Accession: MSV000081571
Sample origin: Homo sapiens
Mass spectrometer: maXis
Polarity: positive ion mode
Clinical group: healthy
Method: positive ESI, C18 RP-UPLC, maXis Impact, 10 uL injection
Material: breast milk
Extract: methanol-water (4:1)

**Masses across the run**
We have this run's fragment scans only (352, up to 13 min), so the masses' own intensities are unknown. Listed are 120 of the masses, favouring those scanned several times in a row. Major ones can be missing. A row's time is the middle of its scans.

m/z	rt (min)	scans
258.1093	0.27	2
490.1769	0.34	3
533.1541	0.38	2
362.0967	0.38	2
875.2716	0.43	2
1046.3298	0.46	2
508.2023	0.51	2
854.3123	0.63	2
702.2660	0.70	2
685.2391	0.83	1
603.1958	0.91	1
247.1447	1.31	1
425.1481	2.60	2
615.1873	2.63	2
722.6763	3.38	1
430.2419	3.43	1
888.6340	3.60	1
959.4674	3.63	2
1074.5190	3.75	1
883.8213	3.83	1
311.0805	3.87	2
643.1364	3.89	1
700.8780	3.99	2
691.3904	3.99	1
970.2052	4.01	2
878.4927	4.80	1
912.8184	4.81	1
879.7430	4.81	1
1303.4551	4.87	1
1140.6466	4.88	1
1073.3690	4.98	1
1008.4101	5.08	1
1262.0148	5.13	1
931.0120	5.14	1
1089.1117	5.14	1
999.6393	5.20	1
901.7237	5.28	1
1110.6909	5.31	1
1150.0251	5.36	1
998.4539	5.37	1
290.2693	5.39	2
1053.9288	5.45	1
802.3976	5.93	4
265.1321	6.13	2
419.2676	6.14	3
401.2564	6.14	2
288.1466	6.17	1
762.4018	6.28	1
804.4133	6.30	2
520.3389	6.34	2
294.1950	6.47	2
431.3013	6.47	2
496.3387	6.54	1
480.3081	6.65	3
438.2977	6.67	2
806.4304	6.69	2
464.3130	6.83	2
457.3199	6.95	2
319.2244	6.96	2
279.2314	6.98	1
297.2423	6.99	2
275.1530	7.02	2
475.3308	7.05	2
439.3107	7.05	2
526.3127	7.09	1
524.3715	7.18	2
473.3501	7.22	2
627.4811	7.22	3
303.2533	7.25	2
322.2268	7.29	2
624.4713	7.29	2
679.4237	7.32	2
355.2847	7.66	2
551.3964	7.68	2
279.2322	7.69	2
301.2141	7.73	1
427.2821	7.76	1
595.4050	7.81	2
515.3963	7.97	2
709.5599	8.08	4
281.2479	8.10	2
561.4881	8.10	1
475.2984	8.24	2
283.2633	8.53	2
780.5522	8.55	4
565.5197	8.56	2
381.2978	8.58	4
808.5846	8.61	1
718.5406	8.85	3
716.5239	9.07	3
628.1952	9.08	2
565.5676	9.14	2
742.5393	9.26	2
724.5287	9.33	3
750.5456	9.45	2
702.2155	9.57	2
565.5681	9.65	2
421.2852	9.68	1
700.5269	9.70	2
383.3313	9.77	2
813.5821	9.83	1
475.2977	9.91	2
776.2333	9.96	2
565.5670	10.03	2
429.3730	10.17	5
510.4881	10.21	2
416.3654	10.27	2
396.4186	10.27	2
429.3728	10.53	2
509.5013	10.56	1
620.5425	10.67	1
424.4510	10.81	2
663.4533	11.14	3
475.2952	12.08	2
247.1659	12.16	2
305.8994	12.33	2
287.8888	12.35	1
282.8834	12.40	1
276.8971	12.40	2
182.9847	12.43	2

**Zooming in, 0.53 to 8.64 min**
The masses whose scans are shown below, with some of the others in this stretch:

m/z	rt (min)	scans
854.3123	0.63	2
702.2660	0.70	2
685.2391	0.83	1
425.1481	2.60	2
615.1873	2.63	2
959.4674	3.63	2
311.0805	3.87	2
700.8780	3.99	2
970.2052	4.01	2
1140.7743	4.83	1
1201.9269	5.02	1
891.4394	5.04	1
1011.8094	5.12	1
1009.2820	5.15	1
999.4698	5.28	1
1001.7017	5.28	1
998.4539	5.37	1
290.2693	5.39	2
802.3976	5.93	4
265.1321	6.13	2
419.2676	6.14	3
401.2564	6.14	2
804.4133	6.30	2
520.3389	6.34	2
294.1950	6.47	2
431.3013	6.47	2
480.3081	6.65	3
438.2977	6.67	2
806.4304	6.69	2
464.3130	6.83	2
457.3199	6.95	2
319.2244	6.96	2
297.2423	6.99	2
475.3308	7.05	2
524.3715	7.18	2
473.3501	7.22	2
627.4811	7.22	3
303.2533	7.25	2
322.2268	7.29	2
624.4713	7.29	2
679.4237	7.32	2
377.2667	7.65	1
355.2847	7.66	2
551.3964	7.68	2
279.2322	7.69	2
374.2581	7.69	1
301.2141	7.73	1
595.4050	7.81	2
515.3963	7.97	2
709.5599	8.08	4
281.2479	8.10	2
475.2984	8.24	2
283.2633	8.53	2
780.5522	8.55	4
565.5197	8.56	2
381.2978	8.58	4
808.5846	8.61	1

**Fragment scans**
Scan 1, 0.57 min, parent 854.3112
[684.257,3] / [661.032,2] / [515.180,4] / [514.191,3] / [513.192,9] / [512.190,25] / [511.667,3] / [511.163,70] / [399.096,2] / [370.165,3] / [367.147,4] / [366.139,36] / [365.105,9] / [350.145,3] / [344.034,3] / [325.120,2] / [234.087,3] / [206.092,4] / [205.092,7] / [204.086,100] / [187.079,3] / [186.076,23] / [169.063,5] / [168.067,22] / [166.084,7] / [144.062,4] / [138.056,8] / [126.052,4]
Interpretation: Fragments: 511.163 C20H31O15+, 366.139 C14H24NO10+, 204.086 C8H14NO5+. Ion C32H56NO25+, likely [M+H]+ of C32H55NO25; structure open. Estimated probability 0.97. Likely class: Organooxygen compounds.
Possible structures for C32H55NO25 [M+H]+ (probability): CC(=O)NC1C(OC2C(CO)OC(OC3C(CO)OC(O)C(O)C3O)C(O)C2O)OC(CO)C(OC2OC(CO)C(O)C(O)C2O)C1OC1OC(C)C(O)C(O)C1O: 0.06; Glycan LNFP III, CC(=O)NC1C(OC2C(O)C(CO)OC(OC3C(CO)OC(O)C(O)C3O)C2O)OC(CO)C(OC2OC(CO)C(O)C(O)C2O)C1OC1OC(C)C(O)C(O)C1O: 0.05; Glycan LNFP I, CC(=O)NC1C(OC2C(O)C(CO)OC(OC3C(CO)OC(O)C(O)C3O)C2O)OC(CO)C(O)C1OC1OC(CO)C(O)C(O)C1OC1OC(C)C(O)C(O)C1O: 0.05; Lacto-N-fucopentaose-2, CC(=O)NC1C(OC2C(O)C(CO)OC(OC(C(O)CO)C(O)C(O)C=O)C2O)OC(CO)C(OC2OC(C)C(O)C(O)C2O)C1OC1OC(CO)C(O)C(O)C1O: 0.04; CC(=O)NC1C(OC2C(O)C(CO)OC(OC3C(CO)OC(O)C(O)C3O)C2O)OC(CO)C(OC2OC(C)C(O)C(O)C2O)C1OC1OC(CO)C(O)C(O)C1O: 0.04; none of these: 0.76

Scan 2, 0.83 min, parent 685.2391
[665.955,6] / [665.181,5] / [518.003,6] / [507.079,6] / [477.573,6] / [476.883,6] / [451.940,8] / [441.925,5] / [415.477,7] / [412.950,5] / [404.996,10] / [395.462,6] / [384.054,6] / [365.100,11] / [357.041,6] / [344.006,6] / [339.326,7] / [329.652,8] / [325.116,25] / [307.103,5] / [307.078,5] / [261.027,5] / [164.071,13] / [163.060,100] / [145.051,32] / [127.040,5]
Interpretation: Fragment formulas: 365.100 C21H17O6+, 325.116 C12H21O10+, 307.103 C12H19O9+, 163.060 C6H11O5+, 127.040 C6H7O3+. Composition C24H45O22+; not identified further. Estimated probability 0.96.

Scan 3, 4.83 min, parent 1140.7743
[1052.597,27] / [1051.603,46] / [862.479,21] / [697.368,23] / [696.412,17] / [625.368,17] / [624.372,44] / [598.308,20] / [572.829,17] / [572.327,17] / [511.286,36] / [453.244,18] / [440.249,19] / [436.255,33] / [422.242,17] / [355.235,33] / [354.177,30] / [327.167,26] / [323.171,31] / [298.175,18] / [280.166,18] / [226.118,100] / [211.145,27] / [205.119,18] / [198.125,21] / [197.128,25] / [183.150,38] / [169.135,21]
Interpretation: By mass alone: 169.135 C9H17N2O+. No formula scored well. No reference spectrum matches.

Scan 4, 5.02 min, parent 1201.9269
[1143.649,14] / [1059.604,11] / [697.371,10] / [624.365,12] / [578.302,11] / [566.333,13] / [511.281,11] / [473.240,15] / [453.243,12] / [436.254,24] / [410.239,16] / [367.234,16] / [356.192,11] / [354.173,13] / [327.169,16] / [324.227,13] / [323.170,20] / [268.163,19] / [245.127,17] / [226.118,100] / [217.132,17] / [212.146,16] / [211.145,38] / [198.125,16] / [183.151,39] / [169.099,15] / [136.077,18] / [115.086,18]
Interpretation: By mass alone: 136.077 C8H10NO+, 115.086 C5H11N2O+. Often a marker: 136.077 (tyrosine immonium); isomers are possible. No formula scored well. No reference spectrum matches.

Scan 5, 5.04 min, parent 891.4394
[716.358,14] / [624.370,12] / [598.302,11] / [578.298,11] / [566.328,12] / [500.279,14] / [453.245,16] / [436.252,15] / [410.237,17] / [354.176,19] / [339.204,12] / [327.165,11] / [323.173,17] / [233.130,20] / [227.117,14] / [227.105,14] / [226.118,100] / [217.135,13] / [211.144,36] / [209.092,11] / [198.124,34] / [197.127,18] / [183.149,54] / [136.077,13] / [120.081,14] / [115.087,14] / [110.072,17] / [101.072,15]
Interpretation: By mass alone: 136.077 C8H10NO+, 115.087 C5H11N2O+, 101.072 C4H9N2O+. No formula scored well. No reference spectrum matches.

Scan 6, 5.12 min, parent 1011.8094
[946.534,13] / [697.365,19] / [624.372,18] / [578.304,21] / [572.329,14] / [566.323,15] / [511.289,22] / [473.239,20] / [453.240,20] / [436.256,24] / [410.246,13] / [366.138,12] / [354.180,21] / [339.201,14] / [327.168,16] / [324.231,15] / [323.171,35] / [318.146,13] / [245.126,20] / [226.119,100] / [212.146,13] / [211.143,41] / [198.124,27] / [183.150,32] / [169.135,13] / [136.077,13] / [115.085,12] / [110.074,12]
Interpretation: By mass alone: 169.135 C9H17N2O+, 136.077 C8H10NO+. No formula scored well. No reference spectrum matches.

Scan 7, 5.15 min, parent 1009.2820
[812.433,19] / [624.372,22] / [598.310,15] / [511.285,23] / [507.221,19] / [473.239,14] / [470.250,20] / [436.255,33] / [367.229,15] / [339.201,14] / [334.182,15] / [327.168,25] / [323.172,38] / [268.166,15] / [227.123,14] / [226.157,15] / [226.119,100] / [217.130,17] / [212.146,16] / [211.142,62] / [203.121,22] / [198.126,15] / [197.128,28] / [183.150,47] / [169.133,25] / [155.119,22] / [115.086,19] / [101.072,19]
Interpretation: By mass alone: 115.086 C5H11N2O+, 101.072 C4H9N2O+. No formula scored well. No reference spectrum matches.

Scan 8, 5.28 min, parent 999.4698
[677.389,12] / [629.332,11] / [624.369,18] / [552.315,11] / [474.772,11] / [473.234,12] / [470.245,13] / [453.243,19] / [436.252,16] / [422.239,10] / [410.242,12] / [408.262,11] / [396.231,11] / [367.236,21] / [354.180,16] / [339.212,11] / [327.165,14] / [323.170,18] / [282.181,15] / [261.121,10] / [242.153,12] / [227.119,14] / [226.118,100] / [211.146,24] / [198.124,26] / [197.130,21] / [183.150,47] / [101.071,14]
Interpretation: By mass alone: 101.071 C4H9N2O+. No formula scored well. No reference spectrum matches.

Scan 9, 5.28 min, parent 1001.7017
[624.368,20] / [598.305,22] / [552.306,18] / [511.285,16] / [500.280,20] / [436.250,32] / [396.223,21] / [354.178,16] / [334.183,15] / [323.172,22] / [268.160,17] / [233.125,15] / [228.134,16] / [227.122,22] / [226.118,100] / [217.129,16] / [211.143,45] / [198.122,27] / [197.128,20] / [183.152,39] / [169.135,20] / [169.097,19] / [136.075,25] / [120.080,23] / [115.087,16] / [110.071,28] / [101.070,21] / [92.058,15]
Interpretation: By mass alone: 169.135 C9H17N2O+, 115.087 C5H11N2O+, 101.070 C4H9N2O+. No formula scored well. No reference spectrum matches.

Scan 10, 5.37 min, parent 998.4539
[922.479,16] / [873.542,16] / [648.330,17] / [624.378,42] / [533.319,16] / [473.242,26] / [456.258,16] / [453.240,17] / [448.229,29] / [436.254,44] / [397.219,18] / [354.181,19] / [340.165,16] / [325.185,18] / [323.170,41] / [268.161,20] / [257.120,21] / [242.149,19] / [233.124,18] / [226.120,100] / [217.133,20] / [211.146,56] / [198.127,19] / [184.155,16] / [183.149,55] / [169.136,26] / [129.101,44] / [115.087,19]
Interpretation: By mass alone: 115.087 C5H11N2O+. No formula scored well. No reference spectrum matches.

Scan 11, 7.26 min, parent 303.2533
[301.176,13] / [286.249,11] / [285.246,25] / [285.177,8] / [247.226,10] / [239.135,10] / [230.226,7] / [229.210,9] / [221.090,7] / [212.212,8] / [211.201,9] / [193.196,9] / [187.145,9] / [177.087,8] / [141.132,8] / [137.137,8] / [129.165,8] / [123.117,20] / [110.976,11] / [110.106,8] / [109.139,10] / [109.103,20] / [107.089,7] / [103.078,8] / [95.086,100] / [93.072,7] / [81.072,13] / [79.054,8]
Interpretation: Tentatively the lipid MG 14:0 (C17H34O4, [M+H]+). A better scan would help confirm this. Estimated probability 0.67.

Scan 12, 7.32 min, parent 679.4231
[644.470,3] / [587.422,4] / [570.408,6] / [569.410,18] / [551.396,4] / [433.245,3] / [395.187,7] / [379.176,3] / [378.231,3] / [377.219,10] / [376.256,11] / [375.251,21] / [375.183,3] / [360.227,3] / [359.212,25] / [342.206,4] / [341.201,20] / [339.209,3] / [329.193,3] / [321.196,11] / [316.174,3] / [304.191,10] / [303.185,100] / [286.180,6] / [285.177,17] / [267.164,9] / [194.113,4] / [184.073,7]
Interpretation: Ion formula probably C34H63O13+. Another ion of the same compound would help confirm this. Some main peaks are unassigned, so the spectrum may be mixed.

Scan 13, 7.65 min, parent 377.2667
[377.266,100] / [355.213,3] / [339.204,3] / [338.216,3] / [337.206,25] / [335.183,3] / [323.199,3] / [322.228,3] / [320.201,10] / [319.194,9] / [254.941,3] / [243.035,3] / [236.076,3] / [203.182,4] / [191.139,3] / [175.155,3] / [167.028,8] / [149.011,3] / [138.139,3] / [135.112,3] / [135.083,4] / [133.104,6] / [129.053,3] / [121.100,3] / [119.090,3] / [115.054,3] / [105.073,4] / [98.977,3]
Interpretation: Ion formula probably C21H38NaO4+. Another ion of the same compound would help confirm this.

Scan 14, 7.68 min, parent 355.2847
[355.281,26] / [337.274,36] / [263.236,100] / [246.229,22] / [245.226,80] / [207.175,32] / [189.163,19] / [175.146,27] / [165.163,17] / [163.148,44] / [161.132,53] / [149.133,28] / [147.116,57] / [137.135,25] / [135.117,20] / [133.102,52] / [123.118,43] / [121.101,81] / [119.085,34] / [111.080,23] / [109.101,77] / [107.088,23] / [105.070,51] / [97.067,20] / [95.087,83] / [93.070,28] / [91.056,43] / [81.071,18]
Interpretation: Assigned ions: 263.236 C18H31O+, 245.226 C18H29+, 147.116 C11H15+, 121.101 C9H13+, 109.101 C8H13+, 95.087 C7H11+. Tentative: MG 18:2 (C21H38O4, [M+H]+). Compound class: monoacylglycerol.

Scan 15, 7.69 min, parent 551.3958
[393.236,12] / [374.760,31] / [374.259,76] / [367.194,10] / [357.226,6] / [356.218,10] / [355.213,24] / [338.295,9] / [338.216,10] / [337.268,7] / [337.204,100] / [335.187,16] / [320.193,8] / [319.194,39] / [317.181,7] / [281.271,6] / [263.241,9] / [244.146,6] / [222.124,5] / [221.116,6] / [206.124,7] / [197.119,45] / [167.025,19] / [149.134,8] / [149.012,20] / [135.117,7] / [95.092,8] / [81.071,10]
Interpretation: By mass alone: 149.134 C11H17+, 135.117 C10H15+, 81.071 C6H9+. No formula scored well. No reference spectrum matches.

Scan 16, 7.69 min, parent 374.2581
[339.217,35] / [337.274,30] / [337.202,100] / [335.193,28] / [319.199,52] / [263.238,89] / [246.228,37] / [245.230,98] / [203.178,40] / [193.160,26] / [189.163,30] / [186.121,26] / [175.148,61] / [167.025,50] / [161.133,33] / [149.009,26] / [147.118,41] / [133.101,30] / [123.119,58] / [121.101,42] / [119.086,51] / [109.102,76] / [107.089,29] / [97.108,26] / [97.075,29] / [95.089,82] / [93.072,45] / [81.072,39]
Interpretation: By mass alone: 161.133 C12H17+, 119.086 C9H11+, 109.102 C8H13+. No formula scored well. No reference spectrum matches.

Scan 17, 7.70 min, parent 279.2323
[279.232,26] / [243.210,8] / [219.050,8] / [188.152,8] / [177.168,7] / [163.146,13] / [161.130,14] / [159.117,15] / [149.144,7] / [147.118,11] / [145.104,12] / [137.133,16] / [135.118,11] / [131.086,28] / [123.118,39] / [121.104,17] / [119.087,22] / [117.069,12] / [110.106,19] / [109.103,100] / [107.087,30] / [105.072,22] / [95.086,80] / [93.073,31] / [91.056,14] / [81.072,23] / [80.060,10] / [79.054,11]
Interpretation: Composition C18H31O2+; not identified further. A better scan would help confirm this. Some main peaks are unassigned, so the spectrum may be mixed.

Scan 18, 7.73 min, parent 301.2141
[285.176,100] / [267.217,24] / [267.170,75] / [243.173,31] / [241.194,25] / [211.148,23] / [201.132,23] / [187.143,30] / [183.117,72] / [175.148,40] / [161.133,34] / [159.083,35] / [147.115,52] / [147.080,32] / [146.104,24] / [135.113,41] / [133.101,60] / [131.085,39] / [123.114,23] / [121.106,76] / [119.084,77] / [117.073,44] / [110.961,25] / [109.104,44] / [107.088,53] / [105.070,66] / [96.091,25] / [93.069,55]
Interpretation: Neutral losses: C2H4O2 to 241.194. Fragments: 183.117 C14H15+, 133.101 C10H13+, 119.084 C9H11+, 105.070 C8H9+. Ion formula probably C20H29O2+. Some main peaks are unassigned, so the spectrum may be mixed.

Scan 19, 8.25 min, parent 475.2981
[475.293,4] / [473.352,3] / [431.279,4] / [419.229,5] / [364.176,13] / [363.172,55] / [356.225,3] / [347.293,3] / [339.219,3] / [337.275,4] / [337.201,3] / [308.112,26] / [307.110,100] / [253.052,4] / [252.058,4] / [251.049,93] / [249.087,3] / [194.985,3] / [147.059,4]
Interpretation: Assigned product ions: 363.172 C20H28O4P+, 307.110 C16H20O4P+. Ion C28H44O4P+, likely [M+H]+ of C28H43O4P; structure open. Estimated probability 0.88. Likely class: Organic phosphoric acids and derivatives.

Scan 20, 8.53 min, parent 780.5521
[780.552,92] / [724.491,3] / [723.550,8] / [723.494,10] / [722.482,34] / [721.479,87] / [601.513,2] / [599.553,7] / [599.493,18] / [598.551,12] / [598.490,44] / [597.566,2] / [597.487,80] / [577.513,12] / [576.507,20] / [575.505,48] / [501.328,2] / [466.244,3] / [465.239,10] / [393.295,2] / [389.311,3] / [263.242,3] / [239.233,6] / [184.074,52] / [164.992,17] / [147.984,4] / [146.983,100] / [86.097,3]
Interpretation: Neutral losses: C3H9N to 721.479. Fragments: 723.494 C41H72O8P+, 721.479 C41H70O8P+, 575.505 C37H67O4+, 465.239 C25H38O6P+, 184.074 C5H15NO4P+, 146.983 C4H4O4P+. Tentatively the lipid PC 36:5 (C44H78NO8P, [M+H]+). Estimated probability 0.57.

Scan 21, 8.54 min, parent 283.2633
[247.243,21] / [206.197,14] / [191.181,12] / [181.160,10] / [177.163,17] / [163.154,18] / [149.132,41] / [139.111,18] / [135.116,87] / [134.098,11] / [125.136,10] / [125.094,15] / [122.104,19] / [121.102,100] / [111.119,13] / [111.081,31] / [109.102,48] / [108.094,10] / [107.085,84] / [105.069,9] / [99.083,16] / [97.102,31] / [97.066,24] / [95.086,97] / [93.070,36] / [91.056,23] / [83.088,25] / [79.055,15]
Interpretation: Neutral losses: 2 H2O to 247.243. Fragments: 149.132 C11H17+, 135.116 C10H15+, 121.102 C9H13+, 109.102 C8H13+, 107.085 C8H11+, 95.086 C7H11+. Ion C18H35O2+, likely [M+H]+ of C18H34O2; structure open. Estimated probability 0.84.

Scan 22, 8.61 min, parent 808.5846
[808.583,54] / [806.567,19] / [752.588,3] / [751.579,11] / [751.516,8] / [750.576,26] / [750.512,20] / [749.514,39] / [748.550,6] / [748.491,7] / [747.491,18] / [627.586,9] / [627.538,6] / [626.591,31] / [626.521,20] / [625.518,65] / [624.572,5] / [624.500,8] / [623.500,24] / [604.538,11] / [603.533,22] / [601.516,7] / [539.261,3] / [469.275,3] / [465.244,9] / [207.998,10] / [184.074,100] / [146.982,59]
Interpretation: Neutral losses: C3H9N to 749.514. Ion formula probably C44H84NNaO8P+. Estimated probability 0.82. Likely class: Glycerophospholipids. A better scan would help confirm this.

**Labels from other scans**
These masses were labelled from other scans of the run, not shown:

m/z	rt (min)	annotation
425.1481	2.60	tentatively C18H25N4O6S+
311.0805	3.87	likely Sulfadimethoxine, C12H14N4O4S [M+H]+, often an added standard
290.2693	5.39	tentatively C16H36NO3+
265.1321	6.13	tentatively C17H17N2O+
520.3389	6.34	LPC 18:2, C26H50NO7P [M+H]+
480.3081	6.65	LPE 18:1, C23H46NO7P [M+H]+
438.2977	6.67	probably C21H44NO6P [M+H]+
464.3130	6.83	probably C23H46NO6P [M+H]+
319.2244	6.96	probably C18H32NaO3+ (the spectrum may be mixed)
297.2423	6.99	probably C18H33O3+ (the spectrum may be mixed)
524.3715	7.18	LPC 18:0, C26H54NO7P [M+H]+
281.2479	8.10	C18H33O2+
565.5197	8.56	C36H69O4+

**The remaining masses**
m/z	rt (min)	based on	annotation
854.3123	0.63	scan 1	probably C32H55NO25 [M+H]+
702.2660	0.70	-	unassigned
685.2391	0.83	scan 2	C24H45O22+
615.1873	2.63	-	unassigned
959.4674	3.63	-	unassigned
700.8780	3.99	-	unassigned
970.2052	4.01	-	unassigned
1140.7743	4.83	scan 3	unassigned
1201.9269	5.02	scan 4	unassigned
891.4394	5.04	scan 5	unassigned
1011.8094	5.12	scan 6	unassigned
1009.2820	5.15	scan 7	unassigned
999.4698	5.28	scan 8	unassigned
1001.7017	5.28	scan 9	unassigned
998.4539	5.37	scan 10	unassigned
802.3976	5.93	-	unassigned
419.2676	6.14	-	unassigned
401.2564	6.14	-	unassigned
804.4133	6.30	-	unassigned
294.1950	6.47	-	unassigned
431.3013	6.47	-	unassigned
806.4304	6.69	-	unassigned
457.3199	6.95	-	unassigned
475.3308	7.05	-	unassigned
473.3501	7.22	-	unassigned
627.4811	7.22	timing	probably [2M+Na]+ of the molecule that gives 303.2533 (tentatively MG 14:0)
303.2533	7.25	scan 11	tentatively MG 14:0, C17H34O4 [M+H]+
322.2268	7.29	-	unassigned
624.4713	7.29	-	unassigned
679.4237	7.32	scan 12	tentatively C34H63O13+ (the spectrum may be mixed)
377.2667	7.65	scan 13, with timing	probably [M+Na]+ of the molecule that gives 355.2847 (tentatively MG 18:2 or an isomer)
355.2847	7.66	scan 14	tentatively MG 18:2 or an isomer, C21H38O4 [M+H]+
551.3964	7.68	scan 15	unassigned
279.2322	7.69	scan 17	probably C18H31O2+ (the spectrum may be mixed)
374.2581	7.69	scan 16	unassigned
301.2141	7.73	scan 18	tentatively C20H29O2+ (the spectrum may be mixed)
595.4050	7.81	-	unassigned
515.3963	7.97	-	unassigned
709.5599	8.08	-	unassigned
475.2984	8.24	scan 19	probably C28H43O4P [M+H]+
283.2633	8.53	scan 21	probably C18H34O2 [M+H]+
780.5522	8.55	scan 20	tentatively PC 36:5, C44H78NO8P [M+H]+
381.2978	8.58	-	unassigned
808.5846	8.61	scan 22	tentatively C44H84NNaO8P+

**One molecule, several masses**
- At 7.25 min, 2 masses probably come from one molecule, tentatively MG 14:0 (C17H34O4): 303.2533 [M+H]+ and 627.4811 [2M+Na]+.
- At 7.66 min, 2 masses probably come from one molecule, tentatively MG 18:2 or an isomer (C21H38O4): 355.2847 [M+H]+ and 377.2667 [M+Na]+.